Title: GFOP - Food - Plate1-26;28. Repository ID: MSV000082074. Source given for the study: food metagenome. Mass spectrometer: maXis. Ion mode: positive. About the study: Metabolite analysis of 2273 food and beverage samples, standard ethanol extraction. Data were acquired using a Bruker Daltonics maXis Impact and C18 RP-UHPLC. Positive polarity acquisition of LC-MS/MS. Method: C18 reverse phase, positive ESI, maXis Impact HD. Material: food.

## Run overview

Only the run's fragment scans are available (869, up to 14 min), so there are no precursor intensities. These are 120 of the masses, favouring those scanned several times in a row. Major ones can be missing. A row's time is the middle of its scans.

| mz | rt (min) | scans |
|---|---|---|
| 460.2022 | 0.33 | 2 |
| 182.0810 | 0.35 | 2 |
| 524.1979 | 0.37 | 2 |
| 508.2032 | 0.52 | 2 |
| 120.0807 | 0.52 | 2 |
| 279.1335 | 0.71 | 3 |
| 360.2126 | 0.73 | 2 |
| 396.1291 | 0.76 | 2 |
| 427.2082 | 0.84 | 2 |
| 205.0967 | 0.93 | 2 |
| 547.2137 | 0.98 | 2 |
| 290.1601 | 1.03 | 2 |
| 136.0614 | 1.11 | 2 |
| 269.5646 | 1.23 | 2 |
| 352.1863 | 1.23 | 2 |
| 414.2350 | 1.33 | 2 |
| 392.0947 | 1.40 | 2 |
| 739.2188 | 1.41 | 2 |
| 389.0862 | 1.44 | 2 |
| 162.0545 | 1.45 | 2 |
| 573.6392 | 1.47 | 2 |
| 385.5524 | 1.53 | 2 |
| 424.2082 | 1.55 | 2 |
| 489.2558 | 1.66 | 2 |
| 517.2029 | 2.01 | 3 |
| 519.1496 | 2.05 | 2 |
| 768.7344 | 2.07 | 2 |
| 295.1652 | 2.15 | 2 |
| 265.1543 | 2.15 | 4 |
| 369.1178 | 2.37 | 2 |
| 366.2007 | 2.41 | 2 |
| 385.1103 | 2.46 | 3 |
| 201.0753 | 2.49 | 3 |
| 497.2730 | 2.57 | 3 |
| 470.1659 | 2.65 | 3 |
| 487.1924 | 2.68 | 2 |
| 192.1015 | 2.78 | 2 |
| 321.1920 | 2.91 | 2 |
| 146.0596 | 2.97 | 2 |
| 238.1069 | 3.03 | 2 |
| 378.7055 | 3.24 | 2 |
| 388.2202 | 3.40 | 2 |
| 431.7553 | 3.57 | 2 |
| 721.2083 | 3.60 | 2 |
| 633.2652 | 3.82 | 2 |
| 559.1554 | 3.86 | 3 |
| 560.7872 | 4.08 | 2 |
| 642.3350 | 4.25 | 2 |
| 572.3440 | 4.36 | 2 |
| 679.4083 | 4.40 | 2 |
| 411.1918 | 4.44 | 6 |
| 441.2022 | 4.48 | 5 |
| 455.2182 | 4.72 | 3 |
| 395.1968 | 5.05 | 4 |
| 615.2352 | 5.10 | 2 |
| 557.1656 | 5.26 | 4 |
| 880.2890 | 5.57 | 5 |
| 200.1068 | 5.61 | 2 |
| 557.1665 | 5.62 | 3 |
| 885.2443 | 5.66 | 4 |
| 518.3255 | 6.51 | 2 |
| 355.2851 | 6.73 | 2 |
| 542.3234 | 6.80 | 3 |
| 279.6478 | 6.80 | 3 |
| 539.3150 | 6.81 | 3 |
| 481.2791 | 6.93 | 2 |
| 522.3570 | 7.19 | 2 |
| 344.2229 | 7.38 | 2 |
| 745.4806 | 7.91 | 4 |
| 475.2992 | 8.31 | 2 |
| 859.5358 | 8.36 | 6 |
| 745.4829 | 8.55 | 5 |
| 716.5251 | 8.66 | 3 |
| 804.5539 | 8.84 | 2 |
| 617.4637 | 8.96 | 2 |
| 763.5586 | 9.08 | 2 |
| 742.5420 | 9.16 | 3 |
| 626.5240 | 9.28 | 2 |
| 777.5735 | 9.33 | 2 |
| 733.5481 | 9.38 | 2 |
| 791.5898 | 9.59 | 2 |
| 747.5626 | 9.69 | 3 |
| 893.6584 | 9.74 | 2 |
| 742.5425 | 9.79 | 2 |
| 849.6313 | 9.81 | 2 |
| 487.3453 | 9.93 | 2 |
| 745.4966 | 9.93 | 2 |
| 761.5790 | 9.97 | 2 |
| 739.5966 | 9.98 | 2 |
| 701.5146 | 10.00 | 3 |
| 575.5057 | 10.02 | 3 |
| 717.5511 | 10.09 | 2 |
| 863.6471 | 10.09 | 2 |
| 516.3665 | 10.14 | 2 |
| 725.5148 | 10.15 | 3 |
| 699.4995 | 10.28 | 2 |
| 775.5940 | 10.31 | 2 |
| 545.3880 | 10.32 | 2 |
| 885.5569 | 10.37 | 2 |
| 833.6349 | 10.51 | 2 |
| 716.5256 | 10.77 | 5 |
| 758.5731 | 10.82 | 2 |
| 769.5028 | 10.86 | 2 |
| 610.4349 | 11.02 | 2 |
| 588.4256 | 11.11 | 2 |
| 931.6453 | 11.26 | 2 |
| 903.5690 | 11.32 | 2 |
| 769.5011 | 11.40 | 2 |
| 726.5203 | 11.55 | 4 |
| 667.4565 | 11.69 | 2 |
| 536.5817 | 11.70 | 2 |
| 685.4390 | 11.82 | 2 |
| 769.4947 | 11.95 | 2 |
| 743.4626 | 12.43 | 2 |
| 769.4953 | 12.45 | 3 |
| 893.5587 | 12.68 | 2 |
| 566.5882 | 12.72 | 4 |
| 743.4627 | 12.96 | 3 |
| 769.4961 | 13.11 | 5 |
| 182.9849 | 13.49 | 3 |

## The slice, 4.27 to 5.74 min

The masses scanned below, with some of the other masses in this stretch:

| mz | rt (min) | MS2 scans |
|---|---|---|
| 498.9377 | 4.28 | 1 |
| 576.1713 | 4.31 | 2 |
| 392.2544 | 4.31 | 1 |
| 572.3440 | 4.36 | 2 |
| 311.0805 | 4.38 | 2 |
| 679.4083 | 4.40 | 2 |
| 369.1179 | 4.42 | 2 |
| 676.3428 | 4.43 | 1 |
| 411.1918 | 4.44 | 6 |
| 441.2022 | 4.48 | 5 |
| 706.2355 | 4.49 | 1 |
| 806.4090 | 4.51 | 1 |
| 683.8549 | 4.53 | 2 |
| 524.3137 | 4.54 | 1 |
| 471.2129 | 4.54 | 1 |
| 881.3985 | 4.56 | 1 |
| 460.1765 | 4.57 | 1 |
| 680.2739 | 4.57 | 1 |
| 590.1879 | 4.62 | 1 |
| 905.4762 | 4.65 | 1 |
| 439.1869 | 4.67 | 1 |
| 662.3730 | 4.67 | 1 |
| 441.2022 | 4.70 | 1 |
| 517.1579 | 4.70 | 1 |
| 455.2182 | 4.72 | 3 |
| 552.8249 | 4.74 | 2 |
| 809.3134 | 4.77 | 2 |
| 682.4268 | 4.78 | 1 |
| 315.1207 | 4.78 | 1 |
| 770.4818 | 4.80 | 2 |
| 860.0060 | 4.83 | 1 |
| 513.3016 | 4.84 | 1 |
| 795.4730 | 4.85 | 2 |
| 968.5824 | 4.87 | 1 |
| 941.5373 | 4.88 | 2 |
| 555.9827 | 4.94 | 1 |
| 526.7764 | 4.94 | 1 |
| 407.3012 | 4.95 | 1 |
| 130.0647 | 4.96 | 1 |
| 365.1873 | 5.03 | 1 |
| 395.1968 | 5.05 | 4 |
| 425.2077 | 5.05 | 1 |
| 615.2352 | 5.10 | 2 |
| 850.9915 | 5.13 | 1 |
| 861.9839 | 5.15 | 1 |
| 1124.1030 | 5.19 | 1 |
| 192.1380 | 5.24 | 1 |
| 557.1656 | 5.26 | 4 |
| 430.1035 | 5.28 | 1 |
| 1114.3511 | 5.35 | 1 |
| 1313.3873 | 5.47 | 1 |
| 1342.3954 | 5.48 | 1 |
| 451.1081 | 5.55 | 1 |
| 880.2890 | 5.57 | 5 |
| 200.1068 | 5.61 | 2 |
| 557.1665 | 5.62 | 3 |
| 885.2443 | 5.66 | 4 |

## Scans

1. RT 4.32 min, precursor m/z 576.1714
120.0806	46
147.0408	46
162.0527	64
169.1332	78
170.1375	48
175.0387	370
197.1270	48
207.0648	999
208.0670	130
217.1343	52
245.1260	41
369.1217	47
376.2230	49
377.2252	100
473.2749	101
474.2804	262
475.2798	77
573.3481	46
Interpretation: Best ion formula, uncertain: C27H30NO13+.
Fragment ions:
120.0806: C8H10N+
175.0387: C10H7O3+
207.0648: C11H11O4+

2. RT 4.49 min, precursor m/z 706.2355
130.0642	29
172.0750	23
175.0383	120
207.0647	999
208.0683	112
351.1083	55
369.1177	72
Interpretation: Best ion formula, uncertain: C33H40NO16+.
Fragment ions:
175.0383: C10H7O3+
207.0647: C11H11O4+
351.1083: C17H19O8+
369.1177: C17H21O9+

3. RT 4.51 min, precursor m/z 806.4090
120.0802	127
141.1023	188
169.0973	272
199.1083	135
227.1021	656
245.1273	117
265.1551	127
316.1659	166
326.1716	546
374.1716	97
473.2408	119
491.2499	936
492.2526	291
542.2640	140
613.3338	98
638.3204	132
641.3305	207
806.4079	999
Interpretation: Likely CC(N)C(=O)N1CCCC1C(=O)NC(Cc1ccccc1)C(=O)N1CCCC1C(=O)NC(CCC(=O)O)C(=O)NC(C(=O)NC(Cc1ccccc1)C(=O)O)C(C)C or a close isomer (C41H55N7O10, [M+H]+). Likely class: Carboxylic acids and derivatives.
Fragment ions:
120.0802: C8H10N+
141.1023: C7H13N2O+
169.0973: C8H13N2O2+
199.1083: C9H15N2O3+
245.1273: C14H17N2O2+
265.1551: C14H21N2O3+
316.1659: C17H22N3O3+
806.4079: precursor

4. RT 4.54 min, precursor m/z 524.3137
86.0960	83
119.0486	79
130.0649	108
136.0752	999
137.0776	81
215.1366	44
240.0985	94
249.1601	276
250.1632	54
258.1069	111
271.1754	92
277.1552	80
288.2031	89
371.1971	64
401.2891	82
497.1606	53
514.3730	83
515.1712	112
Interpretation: Small ions: 130.0649 C9H8N+, 86.0960 C5H12N+.

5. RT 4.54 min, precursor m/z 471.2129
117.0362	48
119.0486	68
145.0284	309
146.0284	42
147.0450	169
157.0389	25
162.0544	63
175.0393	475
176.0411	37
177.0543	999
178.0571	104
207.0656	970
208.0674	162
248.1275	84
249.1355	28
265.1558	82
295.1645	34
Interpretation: Likely formula C25H30N2O7 ([M+H]+, ion C25H31N2O7+).
Ranked candidates for C25H30N2O7 [M+H]+:
COc1cc(C=CC(=O)NCCCCNC(=O)C=Cc2cc(OC)c(O)c(OC)c2)ccc1O (in silico) (16%)
COc1cc(C=CC(=O)N(CCCCN)C(=O)C=Cc2cc(OC)c(O)c(OC)c2)ccc1O (in silico) (3%)
none of these (81%)
Fragment ions:
119.0486: C8H7O+
145.0284: C9H5O2+
147.0450: C9H7O2+
162.0544: C9H8NO2+
175.0393: C10H7O3+
177.0543: C10H9O3+
207.0656: C11H11O4+
248.1275: C14H18NO3+
265.1558: C14H21N2O3+

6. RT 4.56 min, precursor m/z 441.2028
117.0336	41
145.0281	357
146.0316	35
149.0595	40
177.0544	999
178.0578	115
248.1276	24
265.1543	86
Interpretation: [M+H]+, C24H28N2O6, COc1cc(C=CC(=O)NCCCCNC(=O)C=Cc2ccc(O)c(OC)c2)ccc1O, Diferuloyl putrescine [level 2].
Fragment ions:
117.0336: C8H5O+
145.0281: C9H5O2+
149.0595: C9H9O2+ from *C=Cc1ccc(O)c(OC)c1
177.0544: C10H9O3+ feruloyl acylium
248.1276: C14H18NO3+ from *CCCCNC(=O)C=Cc1ccc(O)c(OC)c1
265.1543: C14H21N2O3+ from *NCCCCNC(=O)C=Cc1ccc(O)c(OC)c1

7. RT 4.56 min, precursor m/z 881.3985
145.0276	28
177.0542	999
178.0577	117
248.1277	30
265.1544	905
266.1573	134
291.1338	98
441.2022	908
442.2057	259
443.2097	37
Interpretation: Comes out with scan 6, and together they fit one molecule, C24H28N2O6, as [M+H]+ there and [2M+H]+ here. That would make the ion C48H57N4O12+.
Fragment ions:
177.0542: C10H9O3+
265.1544: C14H21N2O3+
291.1338: C15H19N2O4+
441.2022: C24H29N2O6+

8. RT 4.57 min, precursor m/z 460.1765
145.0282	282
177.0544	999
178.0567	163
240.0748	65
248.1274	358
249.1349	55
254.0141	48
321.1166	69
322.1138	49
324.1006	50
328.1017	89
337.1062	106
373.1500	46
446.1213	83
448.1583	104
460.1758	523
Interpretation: Best ion formula, uncertain: C25H27NNaO6+. Another ion of the same compound would help confirm this.
Fragment ions:
145.0282: C9H5O2+
177.0544: C10H9O3+
248.1274: C14H18NO3+
460.1758: precursor

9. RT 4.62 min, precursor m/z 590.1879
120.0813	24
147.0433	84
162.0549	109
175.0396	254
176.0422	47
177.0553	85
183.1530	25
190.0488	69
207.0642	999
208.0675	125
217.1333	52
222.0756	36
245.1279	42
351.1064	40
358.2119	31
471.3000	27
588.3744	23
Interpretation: Best ion formula, uncertain: C28H32NO13+.
Fragment ions:
147.0433: C9H7O2+
162.0549: C9H8NO2+
175.0396: C10H7O3+
177.0553: C10H9O3+
190.0488: C10H8NO3+
207.0642: C11H11O4+
351.1064: C17H19O8+

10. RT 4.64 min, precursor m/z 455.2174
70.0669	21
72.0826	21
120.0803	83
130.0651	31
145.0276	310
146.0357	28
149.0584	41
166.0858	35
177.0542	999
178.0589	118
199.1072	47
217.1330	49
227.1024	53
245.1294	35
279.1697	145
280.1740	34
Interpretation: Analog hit: Diferuloyl putrescine | COc1cc(C=CC(=O)NCCCCNC(=O)C=Cc2ccc(O)c(OC)c2)ccc1O | [M+H]+ | delta +14.0157 | +CH2. Ion C25H31N2O6+, neutral C25H30N2O6. The scaffold is a hypothesis.
Fragment ions:
145.0276: C9H5O2+
149.0584: C9H9O2+
177.0542: C10H9O3+
279.1697: C15H23N2O3+ (loss of C10H8O3)

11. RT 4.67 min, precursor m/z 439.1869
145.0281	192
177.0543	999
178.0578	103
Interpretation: Candidate ion formulas, none certain: C24H27N2O6+ 0.37.

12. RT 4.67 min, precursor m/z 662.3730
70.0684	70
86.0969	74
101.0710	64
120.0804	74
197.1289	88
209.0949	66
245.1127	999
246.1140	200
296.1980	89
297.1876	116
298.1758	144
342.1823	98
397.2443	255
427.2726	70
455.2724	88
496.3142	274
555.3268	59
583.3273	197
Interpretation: Small ions: 120.0804 C8H10N+, 101.0710 C4H9N2O+, 86.0969 C5H12N+.

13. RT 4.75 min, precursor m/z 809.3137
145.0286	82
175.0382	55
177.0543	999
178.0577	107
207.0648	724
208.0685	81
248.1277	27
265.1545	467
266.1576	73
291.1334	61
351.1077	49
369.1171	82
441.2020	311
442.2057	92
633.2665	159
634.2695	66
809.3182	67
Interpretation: Best ion formula, uncertain: C41H49N2O15+.
Fragment ions:
145.0286: C9H5O2+
175.0382: C10H7O3+
177.0543: C10H9O3+
207.0648: C11H11O4+
265.1545: C14H21N2O3+
291.1334: C15H19N2O4+
351.1077: C17H19O8+
369.1171: C17H21O9+
441.2020: C24H29N2O6+
809.3182: precursor

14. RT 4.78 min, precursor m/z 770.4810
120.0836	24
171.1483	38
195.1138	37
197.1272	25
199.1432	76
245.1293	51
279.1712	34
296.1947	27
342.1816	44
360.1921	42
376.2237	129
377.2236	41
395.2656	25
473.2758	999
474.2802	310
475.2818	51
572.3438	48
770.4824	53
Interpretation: Likely formula C40H63N7O8 ([M+H]+, ion C40H64N7O8+).
Ranked candidates for C40H63N7O8 [M+H]+:
CC(C)CC(NC(=O)C(Cc1ccccc1)NC(=O)C1CCCN1C(=O)C1CCCN1C(=O)C(NC(=O)C(NC(=O)C(N)C(C)C)C(C)C)C(C)C)C(=O)O (in silico) (15%)
none of these (85%)
Fragment ions:
199.1432: C10H19N2O2+
245.1293: C14H17N2O2+
342.1816: C19H24N3O3+
572.3438: C30H46N5O6+ (loss of C10H18N2O2)
770.4824: precursor

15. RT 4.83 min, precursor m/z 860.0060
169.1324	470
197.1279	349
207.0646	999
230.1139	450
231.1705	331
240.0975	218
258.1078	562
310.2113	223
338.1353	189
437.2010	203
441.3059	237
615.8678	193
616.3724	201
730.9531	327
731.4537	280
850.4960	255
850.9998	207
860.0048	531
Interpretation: No annotation.

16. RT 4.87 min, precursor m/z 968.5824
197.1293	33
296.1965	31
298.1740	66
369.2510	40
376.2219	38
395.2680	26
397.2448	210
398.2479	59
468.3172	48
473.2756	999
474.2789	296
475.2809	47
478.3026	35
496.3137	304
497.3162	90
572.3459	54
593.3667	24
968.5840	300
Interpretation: Tentatively CC(C)CC(NC(=O)C(Cc1ccccc1)NC(=O)C1CCCN1C(=O)C1CCCN1C(=O)C(NC(=O)C(NC(=O)C(NC(=O)C1CCCN1C(=O)C(N)C(C)O)C(C)C)C(C)C)C(C)C)C(=O)O or a related isomer (C49H77N9O11, [M+H]+).
Ranked candidates for C49H77N9O11 [M+H]+:
CC(C)CC(NC(=O)C(Cc1ccccc1)NC(=O)C1CCCN1C(=O)C1CCCN1C(=O)C(NC(=O)C(NC(=O)C(NC(=O)C1CCCN1C(=O)C(N)C(C)O)C(C)C)C(C)C)C(C)C)C(=O)O (38%)
none of these (62%)

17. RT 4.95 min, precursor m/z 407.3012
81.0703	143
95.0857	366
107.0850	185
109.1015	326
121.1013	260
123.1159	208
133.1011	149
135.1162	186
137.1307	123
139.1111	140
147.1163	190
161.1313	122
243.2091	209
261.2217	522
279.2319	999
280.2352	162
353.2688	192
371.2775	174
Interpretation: Likely formula C21H42O7 ([M+H]+, ion C21H43O7+).
Fragment ions:
81.0703: C6H9+
95.0857: C7H11+
107.0850: C8H11+
109.1015: C8H13+
121.1013: C9H13+
123.1159: C9H15+
133.1011: C10H13+
135.1162: C10H15+
139.1111: C9H15O+
147.1163: C11H15+
161.1313: C12H17+
243.2091: C18H27+
261.2217: C18H29O+
279.2319: C18H31O2+
353.2688: C21H37O4+ (loss of 3 H2O)
371.2775: C21H39O5+ (loss of 2 H2O)

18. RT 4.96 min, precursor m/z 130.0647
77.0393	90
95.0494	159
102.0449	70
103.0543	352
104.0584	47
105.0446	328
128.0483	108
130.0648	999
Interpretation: Putatively Quinoline (C9H7N, [M+H]+): c1ccc2ncccc2c1 Ambiguous: Isoquinoline (c1ccc2cnccc2c1) fits too.
Fragment ions:
77.0393: C6H5+ (loss of C3H3N)
103.0543: C8H7+ (loss of HCN)
130.0648: precursor

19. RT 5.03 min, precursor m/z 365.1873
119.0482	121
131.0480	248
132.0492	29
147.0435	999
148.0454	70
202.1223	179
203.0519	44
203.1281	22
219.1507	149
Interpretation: Likely formula C22H24N2O3 ([M+H]+, ion C22H25N2O3+). Likely class: Cinnamic acids and derivatives.
Ranked candidates for C22H24N2O3 [M+H]+:
O=C(C=Cc1ccccc1)NCCCCNC(=O)C=Cc1ccc(O)cc1 (in silico) (20%)
none of these (80%)
Fragment ions:
119.0482: C8H7O+
131.0480: C9H7O+
147.0435: C9H7O2+
202.1223: C13H16NO+ (loss of C9H9NO2)

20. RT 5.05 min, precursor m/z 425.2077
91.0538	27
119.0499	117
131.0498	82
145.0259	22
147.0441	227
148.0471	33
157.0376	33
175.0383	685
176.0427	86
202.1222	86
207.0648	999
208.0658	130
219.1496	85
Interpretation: [M+H]+ of C24H28N2O5; best candidate, uncertain: COc1cc(C=CC(=O)NCCCCNC(=O)C=Cc2ccccc2)cc(OC)c1O.
Ranked candidates for C24H28N2O5 [M+H]+:
COc1cc(C=CC(=O)NCCCCNC(=O)C=Cc2ccccc2)cc(OC)c1O (63%)
COc1cc(C=CC(=O)N(CCCCN)C(=O)C=Cc2ccccc2)cc(OC)c1O (13%)
none of these (24%)
Fragment ions:
119.0499: C8H7O+
131.0498: C9H7O+
147.0441: C9H7O2+
175.0383: C10H7O3+
202.1222: C13H16NO+
207.0648: C11H11O4+
219.1496: C13H19N2O+

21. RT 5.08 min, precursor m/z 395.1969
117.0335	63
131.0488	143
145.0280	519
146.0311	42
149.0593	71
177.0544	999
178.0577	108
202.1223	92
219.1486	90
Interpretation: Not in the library, but it fragments like Diferuloyl putrescine (COc1cc(C=CC(=O)NCCCCNC(=O)C=Cc2ccc(O)c(OC)c2)ccc1O) offset by -46.0055 = -CH2O2. Formula C23H26N2O4, [M+H]+. The link is tentative.
Fragment ions:
117.0335: C8H5O+
131.0488: C9H7O+
145.0280: C9H5O2+
149.0593: C9H9O2+
177.0544: C10H9O3+
202.1223: C13H16NO+ (loss of C10H11NO3)
219.1486: C13H19N2O+ (loss of C10H8O3)

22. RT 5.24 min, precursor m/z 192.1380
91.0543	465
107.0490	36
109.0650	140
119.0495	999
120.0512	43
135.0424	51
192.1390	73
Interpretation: The ion is C12H18NO+.
Fragment ions:
91.0543: C7H7+ (loss of C5H11NO)
109.0650: C7H9O+ (loss of C5H9N)
119.0495: C8H7O+ (loss of C4H11N)
192.1390: precursor

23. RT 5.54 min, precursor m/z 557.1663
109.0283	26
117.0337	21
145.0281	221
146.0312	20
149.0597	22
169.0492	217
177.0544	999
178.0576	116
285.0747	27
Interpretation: The ion is C28H29O12+.
Fragment ions:
145.0281: C9H5O2+
169.0492: C8H9O4+
177.0544: C10H9O3+

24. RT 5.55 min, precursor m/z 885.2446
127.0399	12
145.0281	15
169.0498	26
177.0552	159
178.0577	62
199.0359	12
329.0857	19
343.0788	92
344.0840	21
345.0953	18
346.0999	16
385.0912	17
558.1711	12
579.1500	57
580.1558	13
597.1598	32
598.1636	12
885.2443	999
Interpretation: [M+Na]+ of C40H46O21: COc1cc(C=CC(=O)OCC2OC(COC(C)=O)(OC3OC(COC(C)=O)C(OC(C)=O)C(O)C3OC(C)=O)C(OC(=O)C=Cc3ccc(O)c(OC)c3)C2O)ccc1O, or an isomer much like it.
Ranked candidates for C40H46O21 [M+Na]+:
COc1cc(C=CC(=O)OCC2OC(COC(C)=O)(OC3OC(COC(C)=O)C(OC(C)=O)C(O)C3OC(C)=O)C(OC(=O)C=Cc3ccc(O)c(OC)c3)C2O)ccc1O (17%)
COc1cc(C=CC(=O)OCC2OC(COC(C)=O)(OC3OC(COC(C)=O)C(O)C(OC(C)=O)C3OC(C)=O)C(OC(=O)C=Cc3ccc(O)c(OC)c3)C2O)ccc1O (10%)
COc1cc(C=CC(=O)OCC2OC(COC(C)=O)(OC3OC(COC(C)=O)C(OC(C)=O)C(OC(C)=O)C3O)C(OC(=O)C=Cc3ccc(O)c(OC)c3)C2O)ccc1O (6%)
COc1cc(C=CC(=O)OCC2OC(CO)(OC3OC(COC(C)=O)C(OC(C)=O)C(O)C3OC(C)=O)C(OC(=O)C=Cc3ccc(OC(C)=O)c(OC)c3)C2O)ccc1O (in silico) (4%)
none of these (63%)
Fragment ions:
127.0399: C6H7O3+
145.0281: C9H5O2+
169.0498: C8H9O4+
177.0552: C10H9O3+
199.0359: C10H8NaO3+
885.2443: precursor

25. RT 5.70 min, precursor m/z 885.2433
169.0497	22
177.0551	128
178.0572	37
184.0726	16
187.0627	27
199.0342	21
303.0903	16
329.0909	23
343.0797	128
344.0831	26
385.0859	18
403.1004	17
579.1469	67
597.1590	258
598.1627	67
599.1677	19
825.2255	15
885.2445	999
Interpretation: Tentatively COc1cc(C=CC(=O)OCC2OC(COC(C)=O)(OC3OC(COC(C)=O)C(OC(C)=O)C(O)C3OC(C)=O)C(OC(=O)C=Cc3ccc(O)c(OC)c3)C2O)ccc1O or a related isomer (C40H46O21, [M+Na]+).
Fragment ions:
169.0497: C8H9O4+
177.0551: C10H9O3+
303.0903: C9H19O11+
329.0909: C23H14NaO+
885.2445: precursor

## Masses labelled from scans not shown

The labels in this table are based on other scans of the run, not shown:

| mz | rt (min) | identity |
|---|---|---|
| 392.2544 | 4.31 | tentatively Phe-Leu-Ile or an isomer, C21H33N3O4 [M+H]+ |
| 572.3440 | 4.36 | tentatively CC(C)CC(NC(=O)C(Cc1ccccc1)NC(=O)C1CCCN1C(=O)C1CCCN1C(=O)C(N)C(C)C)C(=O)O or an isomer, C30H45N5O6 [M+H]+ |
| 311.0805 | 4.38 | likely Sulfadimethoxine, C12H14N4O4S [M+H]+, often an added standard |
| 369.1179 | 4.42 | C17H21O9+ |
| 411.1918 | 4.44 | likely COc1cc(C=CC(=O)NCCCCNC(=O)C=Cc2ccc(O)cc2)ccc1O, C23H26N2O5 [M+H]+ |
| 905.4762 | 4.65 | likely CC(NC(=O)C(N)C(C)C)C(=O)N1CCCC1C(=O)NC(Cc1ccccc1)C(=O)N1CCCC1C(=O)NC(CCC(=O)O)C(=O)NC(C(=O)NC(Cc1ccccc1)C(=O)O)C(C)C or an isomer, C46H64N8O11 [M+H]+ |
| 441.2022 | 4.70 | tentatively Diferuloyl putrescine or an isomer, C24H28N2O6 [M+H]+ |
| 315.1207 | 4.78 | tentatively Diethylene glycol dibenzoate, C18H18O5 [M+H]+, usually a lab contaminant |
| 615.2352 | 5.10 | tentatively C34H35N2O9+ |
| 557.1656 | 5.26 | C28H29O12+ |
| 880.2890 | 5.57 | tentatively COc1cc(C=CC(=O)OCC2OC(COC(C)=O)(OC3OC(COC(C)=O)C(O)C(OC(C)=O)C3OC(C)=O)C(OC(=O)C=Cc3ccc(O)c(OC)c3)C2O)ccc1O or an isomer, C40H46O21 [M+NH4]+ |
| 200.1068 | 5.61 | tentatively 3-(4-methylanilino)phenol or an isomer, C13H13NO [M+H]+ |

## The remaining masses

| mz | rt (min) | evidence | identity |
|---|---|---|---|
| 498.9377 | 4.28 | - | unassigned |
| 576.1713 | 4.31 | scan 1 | tentatively C27H30NO13+ |
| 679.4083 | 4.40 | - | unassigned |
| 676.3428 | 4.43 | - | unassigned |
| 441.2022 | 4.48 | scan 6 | putatively Diferuloyl putrescine, C24H28N2O6 [M+H]+ |
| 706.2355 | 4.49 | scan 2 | tentatively C33H40NO16+ |
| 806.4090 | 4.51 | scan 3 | likely CC(N)C(=O)N1CCCC1C(=O)NC(Cc1ccccc1)C(=O)N1CCCC1C(=O)NC(CCC(=O)O)C(=O)NC(C(=O)NC(Cc1ccccc1)C(=O)O)C(C)C or an isomer, C41H55N7O10 [M+H]+ |
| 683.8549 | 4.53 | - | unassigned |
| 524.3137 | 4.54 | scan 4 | unassigned |
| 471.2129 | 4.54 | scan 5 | probably C25H30N2O7 [M+H]+ |
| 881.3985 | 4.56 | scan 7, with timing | probably [2M+H]+ of the molecule that gives 441.2022 (putatively Diferuloyl putrescine) |
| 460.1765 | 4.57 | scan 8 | tentatively C25H27NNaO6+ |
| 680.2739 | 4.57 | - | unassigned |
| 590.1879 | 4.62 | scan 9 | tentatively C28H32NO13+ |
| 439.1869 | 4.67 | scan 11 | unassigned |
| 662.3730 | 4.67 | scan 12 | unassigned |
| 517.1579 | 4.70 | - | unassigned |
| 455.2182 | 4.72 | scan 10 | probably C25H30N2O6 [M+H]+ |
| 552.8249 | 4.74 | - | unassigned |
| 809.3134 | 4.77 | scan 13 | tentatively C41H49N2O15+ |
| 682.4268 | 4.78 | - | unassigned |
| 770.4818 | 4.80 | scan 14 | probably C40H63N7O8 [M+H]+ |
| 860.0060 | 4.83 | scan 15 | unassigned |
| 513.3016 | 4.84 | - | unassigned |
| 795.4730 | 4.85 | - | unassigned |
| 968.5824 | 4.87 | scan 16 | tentatively CC(C)CC(NC(=O)C(Cc1ccccc1)NC(=O)C1CCCN1C(=O)C1CCCN1C(=O)C(NC(=O)C(NC(=O)C(NC(=O)C1CCCN1C(=O)C(N)C(C)O)C(C)C)C(C)C)C(C)C)C(=O)O or an isomer, C49H77N9O11 [M+H]+ |
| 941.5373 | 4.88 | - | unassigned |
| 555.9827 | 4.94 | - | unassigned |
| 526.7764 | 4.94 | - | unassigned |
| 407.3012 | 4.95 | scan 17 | probably C21H42O7 [M+H]+ |
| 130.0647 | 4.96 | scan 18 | putatively Quinoline or an isomer, C9H7N [M+H]+ |
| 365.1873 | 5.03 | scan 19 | probably C22H24N2O3 [M+H]+ |
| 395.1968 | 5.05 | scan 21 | probably C23H26N2O4 [M+H]+ |
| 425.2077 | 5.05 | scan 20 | tentatively COc1cc(C=CC(=O)NCCCCNC(=O)C=Cc2ccccc2)cc(OC)c1O, C24H28N2O5 [M+H]+ |
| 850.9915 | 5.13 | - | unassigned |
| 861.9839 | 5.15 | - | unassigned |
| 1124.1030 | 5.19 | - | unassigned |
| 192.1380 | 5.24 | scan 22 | C12H18NO+ |
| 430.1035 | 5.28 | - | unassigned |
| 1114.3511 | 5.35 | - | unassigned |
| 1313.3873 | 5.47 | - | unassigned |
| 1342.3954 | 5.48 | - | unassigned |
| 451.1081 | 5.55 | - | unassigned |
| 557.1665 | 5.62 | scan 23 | C28H29O12+ |
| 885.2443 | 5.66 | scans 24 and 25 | COc1cc(C=CC(=O)OCC2OC(COC(C)=O)(OC3OC(COC(C)=O)C(OC(C)=O)C(O)C3OC(C)=O)C(OC(=O)C=Cc3ccc(O)c(OC)c3)C2O)ccc1O or an isomer, C40H46O21 [M+Na]+ |

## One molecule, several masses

- At 4.48 min, 2 masses probably come from one molecule, putatively Diferuloyl putrescine (C24H28N2O6): 441.2022 [M+H]+ and 881.3985 [2M+H]+.